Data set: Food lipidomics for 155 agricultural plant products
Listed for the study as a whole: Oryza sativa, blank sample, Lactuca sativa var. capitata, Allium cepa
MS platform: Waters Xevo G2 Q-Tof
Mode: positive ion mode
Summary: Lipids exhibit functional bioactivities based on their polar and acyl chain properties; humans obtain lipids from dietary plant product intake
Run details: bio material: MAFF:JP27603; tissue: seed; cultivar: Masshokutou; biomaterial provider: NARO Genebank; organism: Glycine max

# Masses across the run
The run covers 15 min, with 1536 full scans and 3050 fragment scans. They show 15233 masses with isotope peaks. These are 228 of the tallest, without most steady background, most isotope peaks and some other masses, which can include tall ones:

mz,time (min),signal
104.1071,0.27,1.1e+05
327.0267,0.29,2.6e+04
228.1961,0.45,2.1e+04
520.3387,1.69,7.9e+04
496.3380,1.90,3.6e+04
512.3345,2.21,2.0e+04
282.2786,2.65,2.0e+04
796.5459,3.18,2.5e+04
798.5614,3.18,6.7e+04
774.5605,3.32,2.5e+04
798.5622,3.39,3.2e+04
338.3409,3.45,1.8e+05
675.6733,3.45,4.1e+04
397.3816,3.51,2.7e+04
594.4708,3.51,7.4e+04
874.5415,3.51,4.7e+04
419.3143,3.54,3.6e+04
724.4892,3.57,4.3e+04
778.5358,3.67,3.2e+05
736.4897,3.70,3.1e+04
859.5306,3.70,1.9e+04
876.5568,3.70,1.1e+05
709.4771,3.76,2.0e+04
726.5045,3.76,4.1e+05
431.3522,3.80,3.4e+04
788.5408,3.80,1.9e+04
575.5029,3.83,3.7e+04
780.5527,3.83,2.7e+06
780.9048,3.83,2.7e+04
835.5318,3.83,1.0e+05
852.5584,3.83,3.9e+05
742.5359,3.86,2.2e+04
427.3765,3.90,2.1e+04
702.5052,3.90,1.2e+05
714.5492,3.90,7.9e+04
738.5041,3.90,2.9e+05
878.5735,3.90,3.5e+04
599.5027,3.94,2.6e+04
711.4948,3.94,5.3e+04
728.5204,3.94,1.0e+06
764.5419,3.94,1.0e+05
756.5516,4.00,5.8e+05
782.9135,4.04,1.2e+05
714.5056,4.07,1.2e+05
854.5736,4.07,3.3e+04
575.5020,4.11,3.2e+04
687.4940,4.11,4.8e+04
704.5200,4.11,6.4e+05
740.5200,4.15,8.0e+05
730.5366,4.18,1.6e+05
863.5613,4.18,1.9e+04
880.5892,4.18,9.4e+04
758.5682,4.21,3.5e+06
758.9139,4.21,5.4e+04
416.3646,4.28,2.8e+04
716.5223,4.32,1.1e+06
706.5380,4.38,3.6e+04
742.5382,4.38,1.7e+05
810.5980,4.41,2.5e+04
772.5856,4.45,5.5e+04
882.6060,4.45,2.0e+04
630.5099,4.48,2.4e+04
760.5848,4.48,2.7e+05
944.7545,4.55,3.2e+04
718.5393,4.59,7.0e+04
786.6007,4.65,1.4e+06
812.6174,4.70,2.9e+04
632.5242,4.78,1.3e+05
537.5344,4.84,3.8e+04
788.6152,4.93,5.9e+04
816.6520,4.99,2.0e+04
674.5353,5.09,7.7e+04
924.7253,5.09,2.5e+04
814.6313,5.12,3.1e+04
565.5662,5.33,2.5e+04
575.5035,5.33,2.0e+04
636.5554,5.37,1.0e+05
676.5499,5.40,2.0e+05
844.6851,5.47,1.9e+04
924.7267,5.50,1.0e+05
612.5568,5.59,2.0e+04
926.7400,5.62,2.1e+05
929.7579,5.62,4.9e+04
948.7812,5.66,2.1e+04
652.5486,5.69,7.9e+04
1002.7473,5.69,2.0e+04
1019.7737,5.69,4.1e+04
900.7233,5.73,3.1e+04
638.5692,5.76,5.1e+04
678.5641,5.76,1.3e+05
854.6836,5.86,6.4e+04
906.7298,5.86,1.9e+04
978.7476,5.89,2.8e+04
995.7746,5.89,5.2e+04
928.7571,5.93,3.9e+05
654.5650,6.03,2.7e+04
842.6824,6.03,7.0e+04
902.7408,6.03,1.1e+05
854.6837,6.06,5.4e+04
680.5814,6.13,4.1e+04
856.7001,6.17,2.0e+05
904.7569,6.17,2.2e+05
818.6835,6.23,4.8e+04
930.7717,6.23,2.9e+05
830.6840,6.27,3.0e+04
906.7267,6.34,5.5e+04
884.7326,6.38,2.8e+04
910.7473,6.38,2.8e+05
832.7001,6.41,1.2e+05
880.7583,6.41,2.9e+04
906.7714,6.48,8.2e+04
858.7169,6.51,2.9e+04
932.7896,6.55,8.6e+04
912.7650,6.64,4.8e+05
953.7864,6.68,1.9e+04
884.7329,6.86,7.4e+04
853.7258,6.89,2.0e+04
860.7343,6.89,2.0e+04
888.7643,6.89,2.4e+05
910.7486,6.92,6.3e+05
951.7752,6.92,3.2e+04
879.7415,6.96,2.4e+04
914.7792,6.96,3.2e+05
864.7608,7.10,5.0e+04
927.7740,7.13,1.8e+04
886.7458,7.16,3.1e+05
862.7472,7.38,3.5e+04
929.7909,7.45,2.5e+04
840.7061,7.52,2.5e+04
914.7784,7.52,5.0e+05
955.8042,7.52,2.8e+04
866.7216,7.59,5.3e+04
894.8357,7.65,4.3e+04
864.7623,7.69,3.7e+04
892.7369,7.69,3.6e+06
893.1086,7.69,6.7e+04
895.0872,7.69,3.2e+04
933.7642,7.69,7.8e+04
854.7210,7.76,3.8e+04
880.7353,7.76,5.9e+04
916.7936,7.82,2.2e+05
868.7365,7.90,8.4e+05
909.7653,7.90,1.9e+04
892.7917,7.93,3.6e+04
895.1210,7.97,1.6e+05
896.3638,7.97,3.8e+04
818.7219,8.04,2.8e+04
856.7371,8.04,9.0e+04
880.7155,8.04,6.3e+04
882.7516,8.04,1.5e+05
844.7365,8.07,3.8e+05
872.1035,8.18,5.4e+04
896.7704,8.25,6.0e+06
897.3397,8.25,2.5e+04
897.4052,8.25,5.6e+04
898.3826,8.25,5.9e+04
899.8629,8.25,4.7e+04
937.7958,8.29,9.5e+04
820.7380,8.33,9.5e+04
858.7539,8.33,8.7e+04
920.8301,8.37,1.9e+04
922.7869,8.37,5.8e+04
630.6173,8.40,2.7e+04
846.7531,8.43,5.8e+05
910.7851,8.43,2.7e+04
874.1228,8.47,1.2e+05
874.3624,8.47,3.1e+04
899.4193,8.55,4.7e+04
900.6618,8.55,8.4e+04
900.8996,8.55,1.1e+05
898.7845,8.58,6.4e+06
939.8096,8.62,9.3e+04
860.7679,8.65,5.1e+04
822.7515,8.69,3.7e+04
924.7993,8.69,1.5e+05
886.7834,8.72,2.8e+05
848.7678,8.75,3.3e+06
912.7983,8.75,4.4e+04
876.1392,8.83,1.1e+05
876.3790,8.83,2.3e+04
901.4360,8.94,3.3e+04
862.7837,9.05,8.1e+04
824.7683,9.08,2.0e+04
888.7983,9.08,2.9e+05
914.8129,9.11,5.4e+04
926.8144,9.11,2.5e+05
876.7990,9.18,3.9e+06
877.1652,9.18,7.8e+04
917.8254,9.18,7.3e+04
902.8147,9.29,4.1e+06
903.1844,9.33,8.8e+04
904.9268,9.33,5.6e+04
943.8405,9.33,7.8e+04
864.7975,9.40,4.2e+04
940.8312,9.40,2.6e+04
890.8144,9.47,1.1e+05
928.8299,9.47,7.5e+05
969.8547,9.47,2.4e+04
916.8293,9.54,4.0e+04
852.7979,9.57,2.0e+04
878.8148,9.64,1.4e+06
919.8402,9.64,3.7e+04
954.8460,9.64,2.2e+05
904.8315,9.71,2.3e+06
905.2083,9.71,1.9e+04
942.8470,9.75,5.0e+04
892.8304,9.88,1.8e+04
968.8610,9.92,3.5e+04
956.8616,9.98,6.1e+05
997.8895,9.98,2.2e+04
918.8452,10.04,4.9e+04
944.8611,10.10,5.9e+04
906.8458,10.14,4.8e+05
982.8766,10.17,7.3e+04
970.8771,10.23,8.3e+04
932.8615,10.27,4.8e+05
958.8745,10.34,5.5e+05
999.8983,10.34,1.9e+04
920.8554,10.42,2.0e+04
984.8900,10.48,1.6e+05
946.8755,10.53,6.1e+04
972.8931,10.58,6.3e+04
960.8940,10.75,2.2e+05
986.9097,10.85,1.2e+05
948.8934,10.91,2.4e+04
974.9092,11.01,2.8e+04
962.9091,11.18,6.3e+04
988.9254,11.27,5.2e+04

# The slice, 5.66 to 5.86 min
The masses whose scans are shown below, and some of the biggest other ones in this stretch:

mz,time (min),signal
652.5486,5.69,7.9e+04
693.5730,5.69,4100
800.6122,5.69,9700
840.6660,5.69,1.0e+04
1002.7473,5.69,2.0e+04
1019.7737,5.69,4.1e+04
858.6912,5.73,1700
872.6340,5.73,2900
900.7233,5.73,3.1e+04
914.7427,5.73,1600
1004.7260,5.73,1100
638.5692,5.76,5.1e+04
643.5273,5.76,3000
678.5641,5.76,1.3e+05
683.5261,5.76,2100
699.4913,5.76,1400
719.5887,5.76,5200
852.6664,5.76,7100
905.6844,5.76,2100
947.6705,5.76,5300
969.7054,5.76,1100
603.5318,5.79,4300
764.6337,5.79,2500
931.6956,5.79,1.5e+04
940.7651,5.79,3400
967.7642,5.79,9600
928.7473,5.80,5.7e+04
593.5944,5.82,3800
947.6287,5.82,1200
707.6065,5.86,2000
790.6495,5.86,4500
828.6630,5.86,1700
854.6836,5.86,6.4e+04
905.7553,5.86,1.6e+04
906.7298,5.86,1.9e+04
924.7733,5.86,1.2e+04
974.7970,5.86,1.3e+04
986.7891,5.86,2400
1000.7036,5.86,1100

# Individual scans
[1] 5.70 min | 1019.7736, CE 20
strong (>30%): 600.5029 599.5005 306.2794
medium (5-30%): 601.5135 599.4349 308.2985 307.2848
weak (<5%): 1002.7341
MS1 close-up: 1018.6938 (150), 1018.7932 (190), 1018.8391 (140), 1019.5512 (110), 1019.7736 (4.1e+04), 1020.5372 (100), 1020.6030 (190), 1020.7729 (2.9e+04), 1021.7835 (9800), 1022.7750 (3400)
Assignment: C59H108N2O9P+; most likely C59H104NO9P as [M+NH4]+. No structure assigned.
Peak formulas, by exact mass: 306.2794 C20H36NO+; 599.4349 C36H60N2O3P+

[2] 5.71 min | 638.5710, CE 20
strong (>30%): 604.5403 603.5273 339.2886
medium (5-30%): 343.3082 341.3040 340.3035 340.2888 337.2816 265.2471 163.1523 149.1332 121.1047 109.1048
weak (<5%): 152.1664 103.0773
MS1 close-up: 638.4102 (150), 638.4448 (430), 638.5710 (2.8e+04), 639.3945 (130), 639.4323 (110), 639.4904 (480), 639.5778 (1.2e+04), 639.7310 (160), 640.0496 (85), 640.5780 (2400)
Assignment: Best ion formula, uncertain: C39H76NO5+.
Peak formulas, by exact mass: 149.1332 C11H17+; 339.2886 C21H39O3+; 341.3040 C21H41O3+; 604.5403 C39H72O4+•

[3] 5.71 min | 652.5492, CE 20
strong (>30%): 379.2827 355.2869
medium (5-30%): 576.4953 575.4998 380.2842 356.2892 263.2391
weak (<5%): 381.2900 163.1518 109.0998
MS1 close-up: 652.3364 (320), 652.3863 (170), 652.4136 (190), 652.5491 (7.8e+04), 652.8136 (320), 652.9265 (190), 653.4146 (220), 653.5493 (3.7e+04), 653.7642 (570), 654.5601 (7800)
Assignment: Best ion formula, uncertain: C39H74NO6+. A better scan would help confirm this.
Peak formulas, by exact mass: 355.2869 C24H37NO+•; 379.2827 C23H39O4+; 576.4953 C36H66NO4+ (C3H8O2 lost)

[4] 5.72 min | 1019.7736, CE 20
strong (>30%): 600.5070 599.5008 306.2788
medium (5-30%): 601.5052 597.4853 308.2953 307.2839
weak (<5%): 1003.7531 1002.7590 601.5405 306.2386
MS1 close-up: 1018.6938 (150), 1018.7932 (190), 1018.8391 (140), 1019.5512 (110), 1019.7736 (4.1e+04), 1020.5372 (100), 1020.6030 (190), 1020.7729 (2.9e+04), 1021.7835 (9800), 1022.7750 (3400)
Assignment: C59H108N2O9P+; most likely C59H104NO9P as [M+NH4]+. No structure assigned.
Peak formulas, by exact mass: 306.2788 C20H36NO+; 308.2953 C20H38NO+

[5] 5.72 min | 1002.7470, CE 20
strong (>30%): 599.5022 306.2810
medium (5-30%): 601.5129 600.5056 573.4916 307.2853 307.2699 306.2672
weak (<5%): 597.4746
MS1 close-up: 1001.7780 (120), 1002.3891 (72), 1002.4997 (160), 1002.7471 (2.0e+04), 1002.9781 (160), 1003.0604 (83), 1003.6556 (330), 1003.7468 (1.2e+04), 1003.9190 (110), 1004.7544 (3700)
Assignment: Appears at about the same time as scan 1, and the two masses fit one molecule, C59H104NO9P, as [M+NH4]+ there and [M+H]+ here. The ion is then C59H105NO9P+.
Peak formulas, by exact mass: 306.2810 C20H36NO+; 599.5022 C39H67O4+

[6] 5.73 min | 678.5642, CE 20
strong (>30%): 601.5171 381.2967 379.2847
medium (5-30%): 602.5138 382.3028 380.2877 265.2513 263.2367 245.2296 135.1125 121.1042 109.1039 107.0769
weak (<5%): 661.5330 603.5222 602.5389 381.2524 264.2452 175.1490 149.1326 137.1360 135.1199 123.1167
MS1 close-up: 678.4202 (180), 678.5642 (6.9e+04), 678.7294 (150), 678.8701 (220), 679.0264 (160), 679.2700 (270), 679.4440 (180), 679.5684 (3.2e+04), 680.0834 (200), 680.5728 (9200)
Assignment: Best ion formula, uncertain: C41H76NO6+.
Peak formulas, by exact mass: 123.1167 C9H15+; 149.1326 C11H17+; 263.2367 C18H31O+; 265.2513 C18H33O+; 379.2847 C23H39O4+; 601.5171 C39H69O4+ (C2H7NO2 lost); 602.5138 C38H68NO4+ (C3H8O2 lost)

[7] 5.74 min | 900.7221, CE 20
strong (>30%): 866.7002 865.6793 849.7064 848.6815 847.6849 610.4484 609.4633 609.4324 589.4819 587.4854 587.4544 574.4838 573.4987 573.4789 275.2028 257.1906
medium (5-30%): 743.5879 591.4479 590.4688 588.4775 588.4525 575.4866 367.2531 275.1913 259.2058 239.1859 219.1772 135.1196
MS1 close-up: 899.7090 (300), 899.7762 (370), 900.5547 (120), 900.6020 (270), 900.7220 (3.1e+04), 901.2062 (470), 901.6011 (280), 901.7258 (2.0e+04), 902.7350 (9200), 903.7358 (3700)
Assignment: No confident formula. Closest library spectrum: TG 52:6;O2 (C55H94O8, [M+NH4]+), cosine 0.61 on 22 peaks; too weak to name it.

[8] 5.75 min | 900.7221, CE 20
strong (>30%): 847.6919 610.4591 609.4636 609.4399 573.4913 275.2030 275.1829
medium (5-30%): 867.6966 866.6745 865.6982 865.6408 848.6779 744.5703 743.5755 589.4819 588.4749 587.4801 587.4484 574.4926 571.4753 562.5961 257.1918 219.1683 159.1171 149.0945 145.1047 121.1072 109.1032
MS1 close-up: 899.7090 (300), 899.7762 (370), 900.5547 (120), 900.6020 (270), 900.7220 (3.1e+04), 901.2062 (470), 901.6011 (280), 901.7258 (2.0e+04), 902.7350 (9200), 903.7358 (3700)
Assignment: Low-mass fragments fit 159.1171 C12H15+. No confident formula. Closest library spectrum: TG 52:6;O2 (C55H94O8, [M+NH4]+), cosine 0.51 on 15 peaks; too weak to name it.

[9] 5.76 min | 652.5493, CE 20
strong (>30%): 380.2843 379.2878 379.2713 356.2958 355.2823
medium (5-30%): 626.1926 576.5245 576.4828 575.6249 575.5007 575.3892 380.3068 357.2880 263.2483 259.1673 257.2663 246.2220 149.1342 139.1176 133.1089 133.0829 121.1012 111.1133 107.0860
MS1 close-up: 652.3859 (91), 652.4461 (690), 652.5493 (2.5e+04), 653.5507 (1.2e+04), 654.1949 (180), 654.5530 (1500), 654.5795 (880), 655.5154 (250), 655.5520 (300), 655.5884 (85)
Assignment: Best ion formula, uncertain: C39H74NO6+.

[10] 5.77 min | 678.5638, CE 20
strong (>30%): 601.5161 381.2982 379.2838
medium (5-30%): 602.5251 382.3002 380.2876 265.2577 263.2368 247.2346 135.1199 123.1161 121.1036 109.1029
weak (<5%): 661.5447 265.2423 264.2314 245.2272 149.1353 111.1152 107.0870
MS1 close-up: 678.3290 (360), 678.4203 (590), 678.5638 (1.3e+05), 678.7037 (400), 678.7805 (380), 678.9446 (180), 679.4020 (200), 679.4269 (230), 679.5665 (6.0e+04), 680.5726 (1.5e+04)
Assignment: Best ion formula, uncertain: C41H76NO6+.
Peak formulas, by exact mass: 123.1161 C9H15+; 245.2272 C18H29+; 263.2368 C18H31O+; 379.2838 C23H39O4+; 381.2982 C23H41O4+; 601.5161 C39H69O4+ (C2H7NO2 lost); 602.5251 C39H70O4+•

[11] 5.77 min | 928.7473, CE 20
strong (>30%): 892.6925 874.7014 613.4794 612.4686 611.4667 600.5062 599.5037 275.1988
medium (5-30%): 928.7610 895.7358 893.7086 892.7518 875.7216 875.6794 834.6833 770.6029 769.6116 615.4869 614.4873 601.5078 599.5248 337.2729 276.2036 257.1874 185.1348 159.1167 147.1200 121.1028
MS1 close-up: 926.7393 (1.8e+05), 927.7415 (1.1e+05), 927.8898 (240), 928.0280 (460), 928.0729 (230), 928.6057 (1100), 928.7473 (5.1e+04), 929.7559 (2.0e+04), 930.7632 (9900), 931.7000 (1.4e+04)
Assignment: Ion formula C57H100NO8+; adduct and structure open. Class: Glycerolipids. What was isolated is the M+2 isotope of that ion.

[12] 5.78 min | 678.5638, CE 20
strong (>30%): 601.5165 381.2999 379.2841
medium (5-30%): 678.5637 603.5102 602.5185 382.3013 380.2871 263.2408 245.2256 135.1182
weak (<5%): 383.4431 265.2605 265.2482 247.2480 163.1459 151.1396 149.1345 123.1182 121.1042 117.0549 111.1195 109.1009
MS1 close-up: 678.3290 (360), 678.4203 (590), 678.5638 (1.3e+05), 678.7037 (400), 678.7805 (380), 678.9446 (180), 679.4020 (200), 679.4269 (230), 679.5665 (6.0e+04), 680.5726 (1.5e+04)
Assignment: Best ion formula, uncertain: C41H76NO6+.
Peak formulas, by exact mass: 109.1009 C8H13+; 245.2256 C18H29+; 379.2841 C23H39O4+; 381.2999 C23H41O4+; 601.5165 C39H69O4+ (C2H7NO2 lost); 678.5637 precursor

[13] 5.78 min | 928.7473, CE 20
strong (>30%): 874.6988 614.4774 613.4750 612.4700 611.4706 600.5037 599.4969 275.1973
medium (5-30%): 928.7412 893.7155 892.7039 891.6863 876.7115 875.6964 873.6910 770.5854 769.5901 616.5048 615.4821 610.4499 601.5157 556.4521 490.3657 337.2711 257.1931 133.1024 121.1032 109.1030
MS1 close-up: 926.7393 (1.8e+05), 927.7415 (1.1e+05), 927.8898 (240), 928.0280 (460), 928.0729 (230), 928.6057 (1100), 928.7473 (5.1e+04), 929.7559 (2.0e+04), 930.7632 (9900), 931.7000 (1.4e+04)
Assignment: Ion formula C57H100NO8+; adduct and structure open. What was isolated is the M+2 isotope of that ion.

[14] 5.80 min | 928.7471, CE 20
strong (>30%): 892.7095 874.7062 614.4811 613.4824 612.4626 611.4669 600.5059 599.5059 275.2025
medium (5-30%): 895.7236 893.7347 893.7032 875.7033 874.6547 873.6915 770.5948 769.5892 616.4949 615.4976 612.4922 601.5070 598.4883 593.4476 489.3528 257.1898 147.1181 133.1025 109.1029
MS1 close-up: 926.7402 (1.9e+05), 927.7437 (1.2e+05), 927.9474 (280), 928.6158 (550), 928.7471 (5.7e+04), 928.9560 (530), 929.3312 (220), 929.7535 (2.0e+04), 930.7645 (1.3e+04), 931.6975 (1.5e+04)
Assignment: Ion formula C57H100NO8+; adduct and structure open. What was isolated is the M+2 isotope of that ion.

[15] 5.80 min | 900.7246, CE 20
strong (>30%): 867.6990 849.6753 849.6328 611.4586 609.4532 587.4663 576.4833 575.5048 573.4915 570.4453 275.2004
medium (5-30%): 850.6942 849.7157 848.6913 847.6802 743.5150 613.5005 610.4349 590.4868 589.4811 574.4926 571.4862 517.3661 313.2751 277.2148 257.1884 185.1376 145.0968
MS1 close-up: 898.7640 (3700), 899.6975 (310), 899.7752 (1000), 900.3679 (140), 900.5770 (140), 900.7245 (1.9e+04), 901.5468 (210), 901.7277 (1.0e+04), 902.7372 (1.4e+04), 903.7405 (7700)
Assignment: Low-mass fragments fit 145.0968 C6H13N2O2+. No confident formula. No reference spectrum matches.

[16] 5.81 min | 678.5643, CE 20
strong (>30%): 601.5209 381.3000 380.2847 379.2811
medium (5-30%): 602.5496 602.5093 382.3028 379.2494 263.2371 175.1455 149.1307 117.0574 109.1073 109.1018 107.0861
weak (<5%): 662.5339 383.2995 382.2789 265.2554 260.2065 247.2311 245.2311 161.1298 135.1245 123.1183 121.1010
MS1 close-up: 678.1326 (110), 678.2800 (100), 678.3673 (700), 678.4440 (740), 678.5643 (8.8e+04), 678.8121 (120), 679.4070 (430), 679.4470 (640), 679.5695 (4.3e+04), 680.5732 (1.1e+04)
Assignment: Ion formula C41H76NO6+; adduct and structure open. A better scan would help confirm this.

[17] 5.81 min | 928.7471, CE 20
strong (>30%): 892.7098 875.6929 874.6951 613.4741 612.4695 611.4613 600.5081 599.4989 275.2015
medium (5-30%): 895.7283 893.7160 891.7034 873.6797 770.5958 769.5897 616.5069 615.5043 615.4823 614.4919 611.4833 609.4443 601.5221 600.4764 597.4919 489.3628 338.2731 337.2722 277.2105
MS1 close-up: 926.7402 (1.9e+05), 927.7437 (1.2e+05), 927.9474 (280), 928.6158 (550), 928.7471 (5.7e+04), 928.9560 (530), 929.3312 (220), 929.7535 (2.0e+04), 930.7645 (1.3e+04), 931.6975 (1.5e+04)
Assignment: Ion formula C57H100NO8+; adduct and structure open. What was isolated is the M+2 isotope of that ion.

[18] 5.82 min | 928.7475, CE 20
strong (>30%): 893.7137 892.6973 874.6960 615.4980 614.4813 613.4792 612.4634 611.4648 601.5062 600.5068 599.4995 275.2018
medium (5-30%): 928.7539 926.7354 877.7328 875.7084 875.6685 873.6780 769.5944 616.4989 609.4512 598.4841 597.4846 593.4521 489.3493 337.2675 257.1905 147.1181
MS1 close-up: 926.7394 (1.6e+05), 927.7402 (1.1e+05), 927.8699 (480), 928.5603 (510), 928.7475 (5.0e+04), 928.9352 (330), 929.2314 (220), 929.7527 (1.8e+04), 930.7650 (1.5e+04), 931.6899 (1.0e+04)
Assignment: Ion formula C57H100NO8+; adduct and structure open. What was isolated is the M+2 isotope of that ion.

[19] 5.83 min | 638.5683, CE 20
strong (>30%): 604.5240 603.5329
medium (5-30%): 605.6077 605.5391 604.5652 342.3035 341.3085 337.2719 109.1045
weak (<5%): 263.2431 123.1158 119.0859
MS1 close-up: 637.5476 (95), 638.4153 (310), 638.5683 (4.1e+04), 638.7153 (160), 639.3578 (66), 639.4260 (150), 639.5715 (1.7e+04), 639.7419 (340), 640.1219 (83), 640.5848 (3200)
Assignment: Ion formula C39H76NO5+; adduct and structure open. A better scan would help confirm this.
Peak formulas, by exact mass: 119.0859 C9H11+; 337.2719 C21H37O3+; 341.3085 C24H39N+•; 603.5329 C39H71O4+ (H2O + NH3 lost)

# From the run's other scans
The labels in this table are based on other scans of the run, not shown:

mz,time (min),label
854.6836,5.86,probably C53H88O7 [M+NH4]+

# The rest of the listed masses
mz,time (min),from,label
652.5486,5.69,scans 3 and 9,tentatively C39H74NO6+
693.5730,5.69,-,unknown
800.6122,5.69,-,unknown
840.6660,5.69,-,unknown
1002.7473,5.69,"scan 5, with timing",probably [M+H]+ of the molecule that gives 1019.7737 (C59H104NO9P)
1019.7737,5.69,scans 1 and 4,probably C59H104NO9P [M+NH4]+
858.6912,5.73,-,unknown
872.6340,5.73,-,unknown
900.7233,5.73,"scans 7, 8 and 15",unknown
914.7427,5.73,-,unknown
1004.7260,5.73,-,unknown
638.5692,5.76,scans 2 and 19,"tentatively C39H76NO5+, which with 643.5273 and 603.5318 fits [M+NH4]+ of C39H72O5"
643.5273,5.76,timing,probably [M+Na]+ of the molecule that gives 638.5692 (tentatively C39H72O5)
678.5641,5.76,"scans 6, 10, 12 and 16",tentatively C41H76NO6+
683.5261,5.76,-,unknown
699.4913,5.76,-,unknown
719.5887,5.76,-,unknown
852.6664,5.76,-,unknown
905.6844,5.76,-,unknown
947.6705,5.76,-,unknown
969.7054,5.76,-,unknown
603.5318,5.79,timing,probably [M+H-H2O]+ of the molecule that gives 638.5692 (tentatively C39H72O5)
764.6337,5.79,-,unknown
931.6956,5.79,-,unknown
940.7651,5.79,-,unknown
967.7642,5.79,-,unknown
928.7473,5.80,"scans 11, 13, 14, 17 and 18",perhaps an isotope peak of C57H100NO8+
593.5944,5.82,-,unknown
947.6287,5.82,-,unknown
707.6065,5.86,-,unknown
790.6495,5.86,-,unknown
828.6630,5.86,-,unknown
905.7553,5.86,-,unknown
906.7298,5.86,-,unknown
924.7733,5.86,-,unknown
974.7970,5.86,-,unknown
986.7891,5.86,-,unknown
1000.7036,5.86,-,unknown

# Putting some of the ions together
- At 5.69 min, 2 masses probably come from one molecule, C59H104NO9P: 1019.7737 [M+NH4]+ and 1002.7473 [M+H]+.
- At 5.76 min, 3 masses probably come from one molecule, C39H72O5: 638.5692 [M+NH4]+, 643.5273 [M+Na]+ and 603.5318 [M+H-H2O]+.